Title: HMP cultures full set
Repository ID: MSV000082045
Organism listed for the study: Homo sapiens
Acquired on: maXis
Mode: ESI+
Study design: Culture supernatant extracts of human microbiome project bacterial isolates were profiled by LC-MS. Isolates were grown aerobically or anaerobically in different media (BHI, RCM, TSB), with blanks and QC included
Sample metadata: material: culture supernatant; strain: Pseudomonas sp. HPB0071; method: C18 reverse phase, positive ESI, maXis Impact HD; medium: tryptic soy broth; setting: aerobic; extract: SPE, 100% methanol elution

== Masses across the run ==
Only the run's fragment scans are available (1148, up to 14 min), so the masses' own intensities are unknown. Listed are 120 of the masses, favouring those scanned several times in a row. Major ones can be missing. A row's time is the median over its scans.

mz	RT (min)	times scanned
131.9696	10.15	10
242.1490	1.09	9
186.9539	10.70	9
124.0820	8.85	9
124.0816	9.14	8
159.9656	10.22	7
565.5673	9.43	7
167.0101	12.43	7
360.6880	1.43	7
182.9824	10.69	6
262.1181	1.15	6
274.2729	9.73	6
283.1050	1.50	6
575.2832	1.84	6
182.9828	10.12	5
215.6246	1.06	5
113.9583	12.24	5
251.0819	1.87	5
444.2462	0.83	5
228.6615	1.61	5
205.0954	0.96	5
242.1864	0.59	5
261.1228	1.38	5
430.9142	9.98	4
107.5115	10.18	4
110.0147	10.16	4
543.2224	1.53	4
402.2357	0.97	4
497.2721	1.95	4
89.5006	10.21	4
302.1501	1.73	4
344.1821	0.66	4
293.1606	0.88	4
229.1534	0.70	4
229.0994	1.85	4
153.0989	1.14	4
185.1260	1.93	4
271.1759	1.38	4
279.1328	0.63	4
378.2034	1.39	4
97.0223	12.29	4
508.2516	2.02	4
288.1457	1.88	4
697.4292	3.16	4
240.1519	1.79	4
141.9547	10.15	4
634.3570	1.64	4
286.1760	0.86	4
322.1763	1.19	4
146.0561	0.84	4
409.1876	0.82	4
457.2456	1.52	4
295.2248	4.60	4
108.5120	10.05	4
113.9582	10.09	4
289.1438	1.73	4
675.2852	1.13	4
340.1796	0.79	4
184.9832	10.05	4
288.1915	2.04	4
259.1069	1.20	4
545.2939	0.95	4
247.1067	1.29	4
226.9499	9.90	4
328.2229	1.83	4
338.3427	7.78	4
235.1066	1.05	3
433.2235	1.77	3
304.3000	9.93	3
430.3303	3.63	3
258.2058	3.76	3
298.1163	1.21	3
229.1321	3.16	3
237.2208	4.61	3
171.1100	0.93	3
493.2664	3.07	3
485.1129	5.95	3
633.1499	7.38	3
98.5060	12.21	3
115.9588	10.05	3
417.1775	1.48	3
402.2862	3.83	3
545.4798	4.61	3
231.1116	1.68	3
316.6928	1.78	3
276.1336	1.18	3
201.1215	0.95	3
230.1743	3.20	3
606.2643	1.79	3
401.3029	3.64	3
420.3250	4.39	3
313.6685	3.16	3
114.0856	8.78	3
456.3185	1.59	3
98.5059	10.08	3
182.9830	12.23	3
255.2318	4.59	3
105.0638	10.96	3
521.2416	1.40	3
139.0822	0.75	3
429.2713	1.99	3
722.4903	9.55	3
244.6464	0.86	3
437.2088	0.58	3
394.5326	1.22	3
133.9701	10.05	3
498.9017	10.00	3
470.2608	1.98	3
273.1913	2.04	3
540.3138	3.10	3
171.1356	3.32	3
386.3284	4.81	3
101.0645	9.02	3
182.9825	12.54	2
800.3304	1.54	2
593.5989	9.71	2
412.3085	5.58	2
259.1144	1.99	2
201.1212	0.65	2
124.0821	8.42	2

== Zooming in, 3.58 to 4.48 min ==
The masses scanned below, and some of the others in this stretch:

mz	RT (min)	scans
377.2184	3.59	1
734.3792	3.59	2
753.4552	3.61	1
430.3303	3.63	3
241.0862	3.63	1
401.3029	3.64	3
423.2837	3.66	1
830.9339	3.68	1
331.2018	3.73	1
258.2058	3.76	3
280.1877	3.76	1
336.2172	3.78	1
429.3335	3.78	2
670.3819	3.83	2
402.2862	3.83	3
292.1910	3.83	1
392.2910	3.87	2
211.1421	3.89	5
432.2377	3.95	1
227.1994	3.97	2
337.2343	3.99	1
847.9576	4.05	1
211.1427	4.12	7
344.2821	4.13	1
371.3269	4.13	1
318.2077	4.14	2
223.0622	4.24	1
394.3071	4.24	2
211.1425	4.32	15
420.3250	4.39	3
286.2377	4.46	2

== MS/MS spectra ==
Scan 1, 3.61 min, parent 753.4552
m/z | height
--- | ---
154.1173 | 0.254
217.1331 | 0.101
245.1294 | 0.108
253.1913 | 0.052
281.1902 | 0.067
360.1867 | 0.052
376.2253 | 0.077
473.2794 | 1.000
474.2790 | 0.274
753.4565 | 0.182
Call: Ion formula probably C40H61N6O8+. (p = 0.58).
Possible structures for C40H60N6O8 [M+H]+ (probability):
- CCCC(NC(=O)C1CC(OC(=O)N2CCC3=C(CC(C)C=C3)C2)CN1C(=O)C(NC(=O)NC(C(=O)C1CC1)C(C)C)C(C)(C)C)C(=O)C(=O)NC1CC1 (0.18)
- other (0.82)
Peaks:
- 217.1331 C13H17N2O+
- 245.1294 C14H17N2O2+
- 253.1913 C14H25N2O2+
- 360.1867 C14H26N5O6+
- 376.2253 C25H30NO2+
- 473.2794 C30H37N2O3+
- 474.2790 C22H40N3O8+
- 753.4565 C40H61N6O8+ (precursor)

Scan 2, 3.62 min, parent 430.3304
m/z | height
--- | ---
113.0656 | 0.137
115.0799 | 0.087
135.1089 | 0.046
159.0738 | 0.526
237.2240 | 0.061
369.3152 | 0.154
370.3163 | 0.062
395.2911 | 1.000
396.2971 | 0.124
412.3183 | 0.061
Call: Ion formula probably C22H44N3O5+. A better scan would help confirm this. (p = 0.82).
Peaks:
- 395.2911 C22H39N2O4+ (H2O + NH3 lost)
- 412.3183 C22H42N3O4+ (H2O lost)

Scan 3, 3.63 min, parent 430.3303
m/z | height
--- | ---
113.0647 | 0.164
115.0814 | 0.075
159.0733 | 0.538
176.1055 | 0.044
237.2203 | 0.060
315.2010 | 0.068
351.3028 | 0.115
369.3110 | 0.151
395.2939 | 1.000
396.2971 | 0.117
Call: Ion formula probably C22H44N3O5+. A better scan would help confirm this.

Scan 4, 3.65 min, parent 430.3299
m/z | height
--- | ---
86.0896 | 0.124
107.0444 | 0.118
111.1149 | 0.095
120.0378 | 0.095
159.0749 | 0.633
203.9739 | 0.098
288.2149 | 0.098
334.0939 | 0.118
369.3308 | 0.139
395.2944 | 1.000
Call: Ion formula probably C22H44N3O5+. A better scan would help confirm this.

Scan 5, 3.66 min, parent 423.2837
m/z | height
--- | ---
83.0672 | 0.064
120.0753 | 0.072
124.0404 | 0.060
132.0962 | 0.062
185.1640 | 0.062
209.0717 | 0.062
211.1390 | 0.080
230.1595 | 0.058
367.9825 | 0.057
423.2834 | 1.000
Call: Ion formula C21H40N2NaO5+; adduct and structure open. This ion alone may not settle the call.

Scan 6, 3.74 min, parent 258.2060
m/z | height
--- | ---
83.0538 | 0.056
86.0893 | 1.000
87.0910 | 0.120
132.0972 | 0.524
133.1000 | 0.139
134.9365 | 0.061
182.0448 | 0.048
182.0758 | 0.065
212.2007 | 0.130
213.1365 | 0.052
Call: Ion formula probably C14H28NO3+. Much of the strong signal is not assigned to this ion.

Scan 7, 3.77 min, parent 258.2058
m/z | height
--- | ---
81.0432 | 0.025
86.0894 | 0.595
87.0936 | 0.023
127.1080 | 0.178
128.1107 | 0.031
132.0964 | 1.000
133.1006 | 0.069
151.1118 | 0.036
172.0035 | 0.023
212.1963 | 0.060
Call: Ion formula probably C14H28NO3+. Much of the strong signal is not assigned to this ion.

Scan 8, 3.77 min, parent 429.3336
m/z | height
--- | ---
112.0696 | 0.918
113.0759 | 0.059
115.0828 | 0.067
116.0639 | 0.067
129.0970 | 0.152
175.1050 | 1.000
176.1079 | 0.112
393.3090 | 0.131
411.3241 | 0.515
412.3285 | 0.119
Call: Ion C23H45N2O5+, likely [M+H]+ of C23H44N2O5; structure open. Much of the strong signal is not assigned to this ion.

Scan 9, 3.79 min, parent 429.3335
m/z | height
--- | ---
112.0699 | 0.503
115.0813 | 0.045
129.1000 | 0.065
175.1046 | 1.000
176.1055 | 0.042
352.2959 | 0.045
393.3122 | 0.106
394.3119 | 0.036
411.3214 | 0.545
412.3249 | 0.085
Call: Ion C23H45N2O5+, likely [M+H]+ of C23H44N2O5; structure open. Much of the strong signal is not assigned to this ion.

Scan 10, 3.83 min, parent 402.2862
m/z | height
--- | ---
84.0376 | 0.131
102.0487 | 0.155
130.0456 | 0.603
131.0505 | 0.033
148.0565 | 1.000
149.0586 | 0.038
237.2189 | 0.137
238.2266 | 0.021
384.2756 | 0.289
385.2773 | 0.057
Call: Ion C21H40NO6+, likely [M+H]+ of C21H39NO6; structure open. Much of the strong signal is not assigned to this ion.

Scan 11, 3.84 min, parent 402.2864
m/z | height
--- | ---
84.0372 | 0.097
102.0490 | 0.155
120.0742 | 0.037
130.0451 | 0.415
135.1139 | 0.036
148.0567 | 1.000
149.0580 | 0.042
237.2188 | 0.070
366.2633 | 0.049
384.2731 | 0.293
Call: Ion C21H40NO6+, likely [M+H]+ of C21H39NO6; structure open. Much of the strong signal is not assigned to this ion.

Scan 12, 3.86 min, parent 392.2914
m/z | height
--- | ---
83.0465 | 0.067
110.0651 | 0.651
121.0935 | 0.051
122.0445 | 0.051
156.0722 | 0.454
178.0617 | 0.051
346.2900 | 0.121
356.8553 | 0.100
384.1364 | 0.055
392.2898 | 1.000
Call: Ion formula probably C22H38N3O3+. A better scan would help confirm this. Much of the strong signal is not assigned to this ion.

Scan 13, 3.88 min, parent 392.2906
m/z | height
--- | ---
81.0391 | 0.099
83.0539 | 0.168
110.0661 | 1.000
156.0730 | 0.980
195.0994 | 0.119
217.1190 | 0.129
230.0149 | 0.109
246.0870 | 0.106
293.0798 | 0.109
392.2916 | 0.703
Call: Ion formula C22H38N3O3+; adduct and structure open. Much of the strong signal is not assigned to this ion.

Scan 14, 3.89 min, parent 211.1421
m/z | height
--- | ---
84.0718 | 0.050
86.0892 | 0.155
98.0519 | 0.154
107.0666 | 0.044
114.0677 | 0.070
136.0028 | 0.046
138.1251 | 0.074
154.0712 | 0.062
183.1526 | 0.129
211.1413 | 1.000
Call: No formula scored well. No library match.

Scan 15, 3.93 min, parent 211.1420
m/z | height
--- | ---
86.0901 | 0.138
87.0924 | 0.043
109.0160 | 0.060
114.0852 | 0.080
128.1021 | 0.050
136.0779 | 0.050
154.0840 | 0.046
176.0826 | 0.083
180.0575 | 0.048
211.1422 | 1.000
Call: No formula scored well. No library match.

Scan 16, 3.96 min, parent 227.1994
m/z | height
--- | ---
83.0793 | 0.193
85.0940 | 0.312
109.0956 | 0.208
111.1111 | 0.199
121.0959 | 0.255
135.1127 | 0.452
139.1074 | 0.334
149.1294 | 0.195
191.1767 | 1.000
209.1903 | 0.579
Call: Ion formula probably C14H27O2+. A better scan would help confirm this. Much of the strong signal is not assigned to this ion.

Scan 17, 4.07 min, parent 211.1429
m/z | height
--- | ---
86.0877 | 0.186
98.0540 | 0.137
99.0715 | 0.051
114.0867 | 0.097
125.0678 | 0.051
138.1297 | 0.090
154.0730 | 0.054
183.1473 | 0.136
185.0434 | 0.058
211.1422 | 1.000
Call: Ion formula probably C11H19N2O2+.

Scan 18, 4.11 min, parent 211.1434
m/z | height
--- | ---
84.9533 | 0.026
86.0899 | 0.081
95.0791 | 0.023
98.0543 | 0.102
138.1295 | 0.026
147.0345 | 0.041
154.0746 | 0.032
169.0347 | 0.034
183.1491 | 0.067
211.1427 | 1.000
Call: Ion formula probably C11H19N2O2+.

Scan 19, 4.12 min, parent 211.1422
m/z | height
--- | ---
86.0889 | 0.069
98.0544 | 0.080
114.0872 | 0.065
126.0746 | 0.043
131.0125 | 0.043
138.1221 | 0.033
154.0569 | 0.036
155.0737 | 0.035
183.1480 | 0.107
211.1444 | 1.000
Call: Ion formula C11H19N2O2+; adduct and structure open. A better scan would help confirm this.

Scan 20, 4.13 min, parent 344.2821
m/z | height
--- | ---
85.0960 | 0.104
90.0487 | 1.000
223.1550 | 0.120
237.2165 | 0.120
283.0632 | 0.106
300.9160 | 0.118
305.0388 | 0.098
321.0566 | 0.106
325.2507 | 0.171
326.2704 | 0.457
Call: Neutral losses: H2O to 326.2704. No formula scored well. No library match.

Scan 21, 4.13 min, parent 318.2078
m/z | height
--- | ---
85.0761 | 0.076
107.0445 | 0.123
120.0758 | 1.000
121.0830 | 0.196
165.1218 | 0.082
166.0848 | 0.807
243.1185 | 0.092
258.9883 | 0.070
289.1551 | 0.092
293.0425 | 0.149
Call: Ion formula C19H28NO3+; adduct and structure open. A better scan would help confirm this. Much of the strong signal is not assigned to this ion.

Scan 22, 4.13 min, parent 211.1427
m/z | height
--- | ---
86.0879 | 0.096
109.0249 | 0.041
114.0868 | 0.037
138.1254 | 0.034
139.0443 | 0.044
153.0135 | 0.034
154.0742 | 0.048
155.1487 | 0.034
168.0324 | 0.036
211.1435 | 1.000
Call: Ion formula probably C11H19N2O2+. A better scan would help confirm this.

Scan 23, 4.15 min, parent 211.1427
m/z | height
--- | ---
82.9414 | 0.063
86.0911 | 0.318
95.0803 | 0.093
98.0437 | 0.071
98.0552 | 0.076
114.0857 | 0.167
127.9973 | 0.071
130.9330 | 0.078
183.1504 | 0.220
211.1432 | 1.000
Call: Ion formula C11H19N2O2+; adduct and structure open. A better scan would help confirm this.

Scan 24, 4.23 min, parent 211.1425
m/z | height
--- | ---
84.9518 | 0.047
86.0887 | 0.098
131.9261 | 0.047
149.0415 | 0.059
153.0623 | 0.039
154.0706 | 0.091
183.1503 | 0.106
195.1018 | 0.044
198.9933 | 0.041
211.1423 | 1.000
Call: Ion formula probably C11H19N2O2+. A better scan would help confirm this.

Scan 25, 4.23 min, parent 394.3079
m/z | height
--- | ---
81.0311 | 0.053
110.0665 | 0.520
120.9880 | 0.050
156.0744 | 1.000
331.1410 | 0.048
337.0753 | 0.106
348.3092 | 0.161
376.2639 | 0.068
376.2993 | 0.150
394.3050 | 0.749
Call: Ion formula probably C22H40N3O3+. Much of the strong signal is not assigned to this ion.

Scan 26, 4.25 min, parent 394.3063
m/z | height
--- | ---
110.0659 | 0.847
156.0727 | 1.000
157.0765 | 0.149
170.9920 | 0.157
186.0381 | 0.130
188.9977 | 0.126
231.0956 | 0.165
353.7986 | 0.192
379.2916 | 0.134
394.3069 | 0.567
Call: Ion formula C22H40N3O3+; adduct and structure open. Much of the strong signal is not assigned to this ion.

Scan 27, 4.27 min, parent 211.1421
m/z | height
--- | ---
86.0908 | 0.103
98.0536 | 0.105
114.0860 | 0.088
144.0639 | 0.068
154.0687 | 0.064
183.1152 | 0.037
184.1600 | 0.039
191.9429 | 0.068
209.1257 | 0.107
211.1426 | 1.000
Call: Ion formula C11H19N2O2+; adduct and structure open. A better scan would help confirm this.

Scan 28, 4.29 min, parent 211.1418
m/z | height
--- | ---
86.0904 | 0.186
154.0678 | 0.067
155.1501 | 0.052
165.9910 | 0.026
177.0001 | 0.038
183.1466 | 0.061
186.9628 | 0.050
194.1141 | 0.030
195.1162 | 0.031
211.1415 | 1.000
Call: Neutral losses: NH3 to 194.1141, CO to 183.1466. No formula scored well. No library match.

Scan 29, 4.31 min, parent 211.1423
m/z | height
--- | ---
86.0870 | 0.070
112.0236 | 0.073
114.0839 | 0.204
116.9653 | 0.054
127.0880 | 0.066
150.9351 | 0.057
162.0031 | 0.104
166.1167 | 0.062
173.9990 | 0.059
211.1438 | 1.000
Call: Ion formula probably C11H19N2O2+. A better scan would help confirm this.

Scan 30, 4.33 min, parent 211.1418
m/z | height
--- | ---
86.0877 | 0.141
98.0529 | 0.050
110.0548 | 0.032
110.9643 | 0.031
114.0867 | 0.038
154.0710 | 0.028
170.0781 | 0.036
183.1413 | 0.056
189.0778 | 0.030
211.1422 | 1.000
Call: No formula scored well. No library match.

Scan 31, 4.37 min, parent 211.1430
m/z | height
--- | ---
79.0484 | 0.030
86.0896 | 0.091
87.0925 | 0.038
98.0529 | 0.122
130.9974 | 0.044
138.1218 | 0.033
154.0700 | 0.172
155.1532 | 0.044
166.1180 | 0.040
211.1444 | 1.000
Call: Ion formula C11H19N2O2+; adduct and structure open. A better scan would help confirm this.

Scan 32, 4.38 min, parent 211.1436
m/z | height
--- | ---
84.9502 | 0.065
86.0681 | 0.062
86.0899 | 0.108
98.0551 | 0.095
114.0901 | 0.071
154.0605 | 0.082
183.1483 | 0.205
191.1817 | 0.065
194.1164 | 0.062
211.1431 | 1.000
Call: [M+H]+ of C11H18N2O2; a weak lead is Cyclo(proline-leucine), CC(C)CC1NC(=O)C2CCCN2C1=O or something close to it.

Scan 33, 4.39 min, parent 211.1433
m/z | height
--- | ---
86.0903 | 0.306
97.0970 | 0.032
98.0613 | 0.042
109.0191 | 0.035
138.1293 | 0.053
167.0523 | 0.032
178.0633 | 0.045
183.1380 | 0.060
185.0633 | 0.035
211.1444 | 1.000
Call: Ion formula C11H19N2O2+; adduct and structure open. A better scan would help confirm this.

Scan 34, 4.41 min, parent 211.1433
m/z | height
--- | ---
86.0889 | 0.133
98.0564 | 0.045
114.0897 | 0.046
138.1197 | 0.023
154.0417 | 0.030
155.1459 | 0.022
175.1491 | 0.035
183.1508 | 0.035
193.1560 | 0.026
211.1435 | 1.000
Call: Ion formula probably C11H19N2O2+.

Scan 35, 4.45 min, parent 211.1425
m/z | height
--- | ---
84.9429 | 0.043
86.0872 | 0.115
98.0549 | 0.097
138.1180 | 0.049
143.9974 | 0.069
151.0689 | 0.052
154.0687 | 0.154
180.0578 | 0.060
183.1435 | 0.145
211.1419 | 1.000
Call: Ion formula probably C11H19N2O2+. A better scan would help confirm this.

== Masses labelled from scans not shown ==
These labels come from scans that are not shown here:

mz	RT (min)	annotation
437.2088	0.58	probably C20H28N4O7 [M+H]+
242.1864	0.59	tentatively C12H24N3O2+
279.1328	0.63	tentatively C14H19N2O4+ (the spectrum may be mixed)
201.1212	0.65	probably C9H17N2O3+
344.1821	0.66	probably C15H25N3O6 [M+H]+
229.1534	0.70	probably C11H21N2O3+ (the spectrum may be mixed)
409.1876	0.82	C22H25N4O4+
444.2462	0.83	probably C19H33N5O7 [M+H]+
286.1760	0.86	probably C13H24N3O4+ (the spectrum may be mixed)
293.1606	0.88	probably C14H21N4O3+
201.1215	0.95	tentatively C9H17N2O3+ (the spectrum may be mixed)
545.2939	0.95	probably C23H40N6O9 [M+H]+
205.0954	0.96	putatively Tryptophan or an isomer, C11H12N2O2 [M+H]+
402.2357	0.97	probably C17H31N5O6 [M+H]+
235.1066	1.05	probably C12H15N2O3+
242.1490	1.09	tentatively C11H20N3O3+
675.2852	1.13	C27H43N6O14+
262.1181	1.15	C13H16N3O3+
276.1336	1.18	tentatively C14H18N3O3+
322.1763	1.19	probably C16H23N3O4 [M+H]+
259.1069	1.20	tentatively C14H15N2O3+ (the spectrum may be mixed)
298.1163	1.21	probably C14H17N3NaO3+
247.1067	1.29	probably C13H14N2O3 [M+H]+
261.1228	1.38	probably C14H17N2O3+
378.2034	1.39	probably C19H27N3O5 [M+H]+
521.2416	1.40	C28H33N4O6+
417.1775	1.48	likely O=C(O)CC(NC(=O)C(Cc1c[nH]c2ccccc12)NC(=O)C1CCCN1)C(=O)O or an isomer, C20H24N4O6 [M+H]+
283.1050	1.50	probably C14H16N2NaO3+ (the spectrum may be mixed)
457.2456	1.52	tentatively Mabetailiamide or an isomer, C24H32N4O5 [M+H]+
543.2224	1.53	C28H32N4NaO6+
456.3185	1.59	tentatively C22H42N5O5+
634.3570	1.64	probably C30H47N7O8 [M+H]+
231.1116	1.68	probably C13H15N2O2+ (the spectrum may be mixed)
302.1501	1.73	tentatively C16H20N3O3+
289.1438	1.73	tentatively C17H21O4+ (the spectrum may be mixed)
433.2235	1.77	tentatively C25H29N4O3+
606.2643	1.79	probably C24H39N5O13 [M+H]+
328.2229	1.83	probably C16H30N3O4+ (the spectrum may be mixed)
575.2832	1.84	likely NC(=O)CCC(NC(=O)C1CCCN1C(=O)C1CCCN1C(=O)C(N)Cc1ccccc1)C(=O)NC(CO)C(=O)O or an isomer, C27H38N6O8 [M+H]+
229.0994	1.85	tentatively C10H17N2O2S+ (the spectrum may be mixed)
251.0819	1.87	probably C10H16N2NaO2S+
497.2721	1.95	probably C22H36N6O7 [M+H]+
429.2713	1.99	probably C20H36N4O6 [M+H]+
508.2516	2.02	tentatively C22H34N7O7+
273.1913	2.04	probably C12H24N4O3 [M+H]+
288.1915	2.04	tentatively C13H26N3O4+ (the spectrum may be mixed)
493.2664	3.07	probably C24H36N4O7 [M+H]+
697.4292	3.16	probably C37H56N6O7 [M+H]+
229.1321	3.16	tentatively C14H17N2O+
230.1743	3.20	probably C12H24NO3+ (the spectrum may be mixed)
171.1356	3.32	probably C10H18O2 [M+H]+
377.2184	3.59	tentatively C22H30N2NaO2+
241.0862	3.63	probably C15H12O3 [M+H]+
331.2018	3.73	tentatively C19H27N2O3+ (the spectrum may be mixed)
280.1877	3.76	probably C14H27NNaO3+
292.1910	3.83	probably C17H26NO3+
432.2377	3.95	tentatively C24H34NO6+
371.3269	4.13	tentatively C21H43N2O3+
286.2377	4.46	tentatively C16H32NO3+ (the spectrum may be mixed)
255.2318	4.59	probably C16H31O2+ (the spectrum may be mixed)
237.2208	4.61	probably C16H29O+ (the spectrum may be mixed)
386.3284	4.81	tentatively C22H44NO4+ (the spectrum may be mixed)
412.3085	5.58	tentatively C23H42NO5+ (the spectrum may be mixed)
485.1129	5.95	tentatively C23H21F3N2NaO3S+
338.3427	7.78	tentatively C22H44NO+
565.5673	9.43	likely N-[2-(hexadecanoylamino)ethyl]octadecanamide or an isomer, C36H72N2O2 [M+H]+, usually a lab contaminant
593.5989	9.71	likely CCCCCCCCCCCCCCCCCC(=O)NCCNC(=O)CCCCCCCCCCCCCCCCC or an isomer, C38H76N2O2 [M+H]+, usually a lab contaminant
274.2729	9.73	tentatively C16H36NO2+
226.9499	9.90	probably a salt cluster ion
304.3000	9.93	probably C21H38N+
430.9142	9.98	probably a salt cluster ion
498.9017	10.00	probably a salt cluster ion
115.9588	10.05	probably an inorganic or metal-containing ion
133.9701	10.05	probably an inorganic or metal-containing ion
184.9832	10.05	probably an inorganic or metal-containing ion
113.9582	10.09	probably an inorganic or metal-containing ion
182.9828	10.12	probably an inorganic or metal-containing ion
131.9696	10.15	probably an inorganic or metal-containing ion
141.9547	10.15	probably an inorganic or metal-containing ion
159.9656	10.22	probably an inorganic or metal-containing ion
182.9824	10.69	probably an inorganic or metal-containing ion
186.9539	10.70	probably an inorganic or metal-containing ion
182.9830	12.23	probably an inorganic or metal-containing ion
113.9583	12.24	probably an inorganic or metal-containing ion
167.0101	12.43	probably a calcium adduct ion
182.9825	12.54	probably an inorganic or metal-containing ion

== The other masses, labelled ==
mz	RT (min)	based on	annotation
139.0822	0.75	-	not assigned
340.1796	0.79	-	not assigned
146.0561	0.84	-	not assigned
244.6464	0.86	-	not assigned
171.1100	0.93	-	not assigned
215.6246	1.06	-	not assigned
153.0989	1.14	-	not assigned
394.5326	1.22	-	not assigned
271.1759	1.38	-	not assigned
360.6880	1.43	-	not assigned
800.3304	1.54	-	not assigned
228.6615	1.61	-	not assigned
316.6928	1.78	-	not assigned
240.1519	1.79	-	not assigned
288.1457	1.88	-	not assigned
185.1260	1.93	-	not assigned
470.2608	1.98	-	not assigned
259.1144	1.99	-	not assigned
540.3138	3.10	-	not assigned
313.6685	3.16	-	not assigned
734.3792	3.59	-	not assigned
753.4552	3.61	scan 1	tentatively C40H61N6O8+
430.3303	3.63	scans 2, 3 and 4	tentatively C22H44N3O5+
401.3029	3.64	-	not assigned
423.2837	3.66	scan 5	probably C21H40N2NaO5+
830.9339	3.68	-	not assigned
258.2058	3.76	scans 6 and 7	tentatively C14H28NO3+ (the spectrum may be mixed)
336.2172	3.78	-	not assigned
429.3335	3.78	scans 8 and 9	probably C23H44N2O5 [M+H]+ (the spectrum may be mixed)
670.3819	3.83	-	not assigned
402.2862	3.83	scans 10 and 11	probably C21H39NO6 [M+H]+ (the spectrum may be mixed)
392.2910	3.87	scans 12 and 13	tentatively C22H38N3O3+ (the spectrum may be mixed)
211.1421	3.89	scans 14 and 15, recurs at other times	not assigned (perhaps background, or a peak's tail)
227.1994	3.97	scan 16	tentatively C14H27O2+ (the spectrum may be mixed)
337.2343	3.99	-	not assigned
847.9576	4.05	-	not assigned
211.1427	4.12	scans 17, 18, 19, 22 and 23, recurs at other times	tentatively C11H19N2O2+ (perhaps background, or a peak's tail)
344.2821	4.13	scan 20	not assigned
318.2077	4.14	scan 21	probably C19H28NO3+ (the spectrum may be mixed)
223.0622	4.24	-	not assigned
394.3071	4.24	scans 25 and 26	tentatively C22H40N3O3+ (the spectrum may be mixed)
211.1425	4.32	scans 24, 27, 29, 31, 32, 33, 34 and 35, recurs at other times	tentatively Cyclo(proline-leucine) or an isomer, C11H18N2O2 [M+H]+ (perhaps background, or a peak's tail)
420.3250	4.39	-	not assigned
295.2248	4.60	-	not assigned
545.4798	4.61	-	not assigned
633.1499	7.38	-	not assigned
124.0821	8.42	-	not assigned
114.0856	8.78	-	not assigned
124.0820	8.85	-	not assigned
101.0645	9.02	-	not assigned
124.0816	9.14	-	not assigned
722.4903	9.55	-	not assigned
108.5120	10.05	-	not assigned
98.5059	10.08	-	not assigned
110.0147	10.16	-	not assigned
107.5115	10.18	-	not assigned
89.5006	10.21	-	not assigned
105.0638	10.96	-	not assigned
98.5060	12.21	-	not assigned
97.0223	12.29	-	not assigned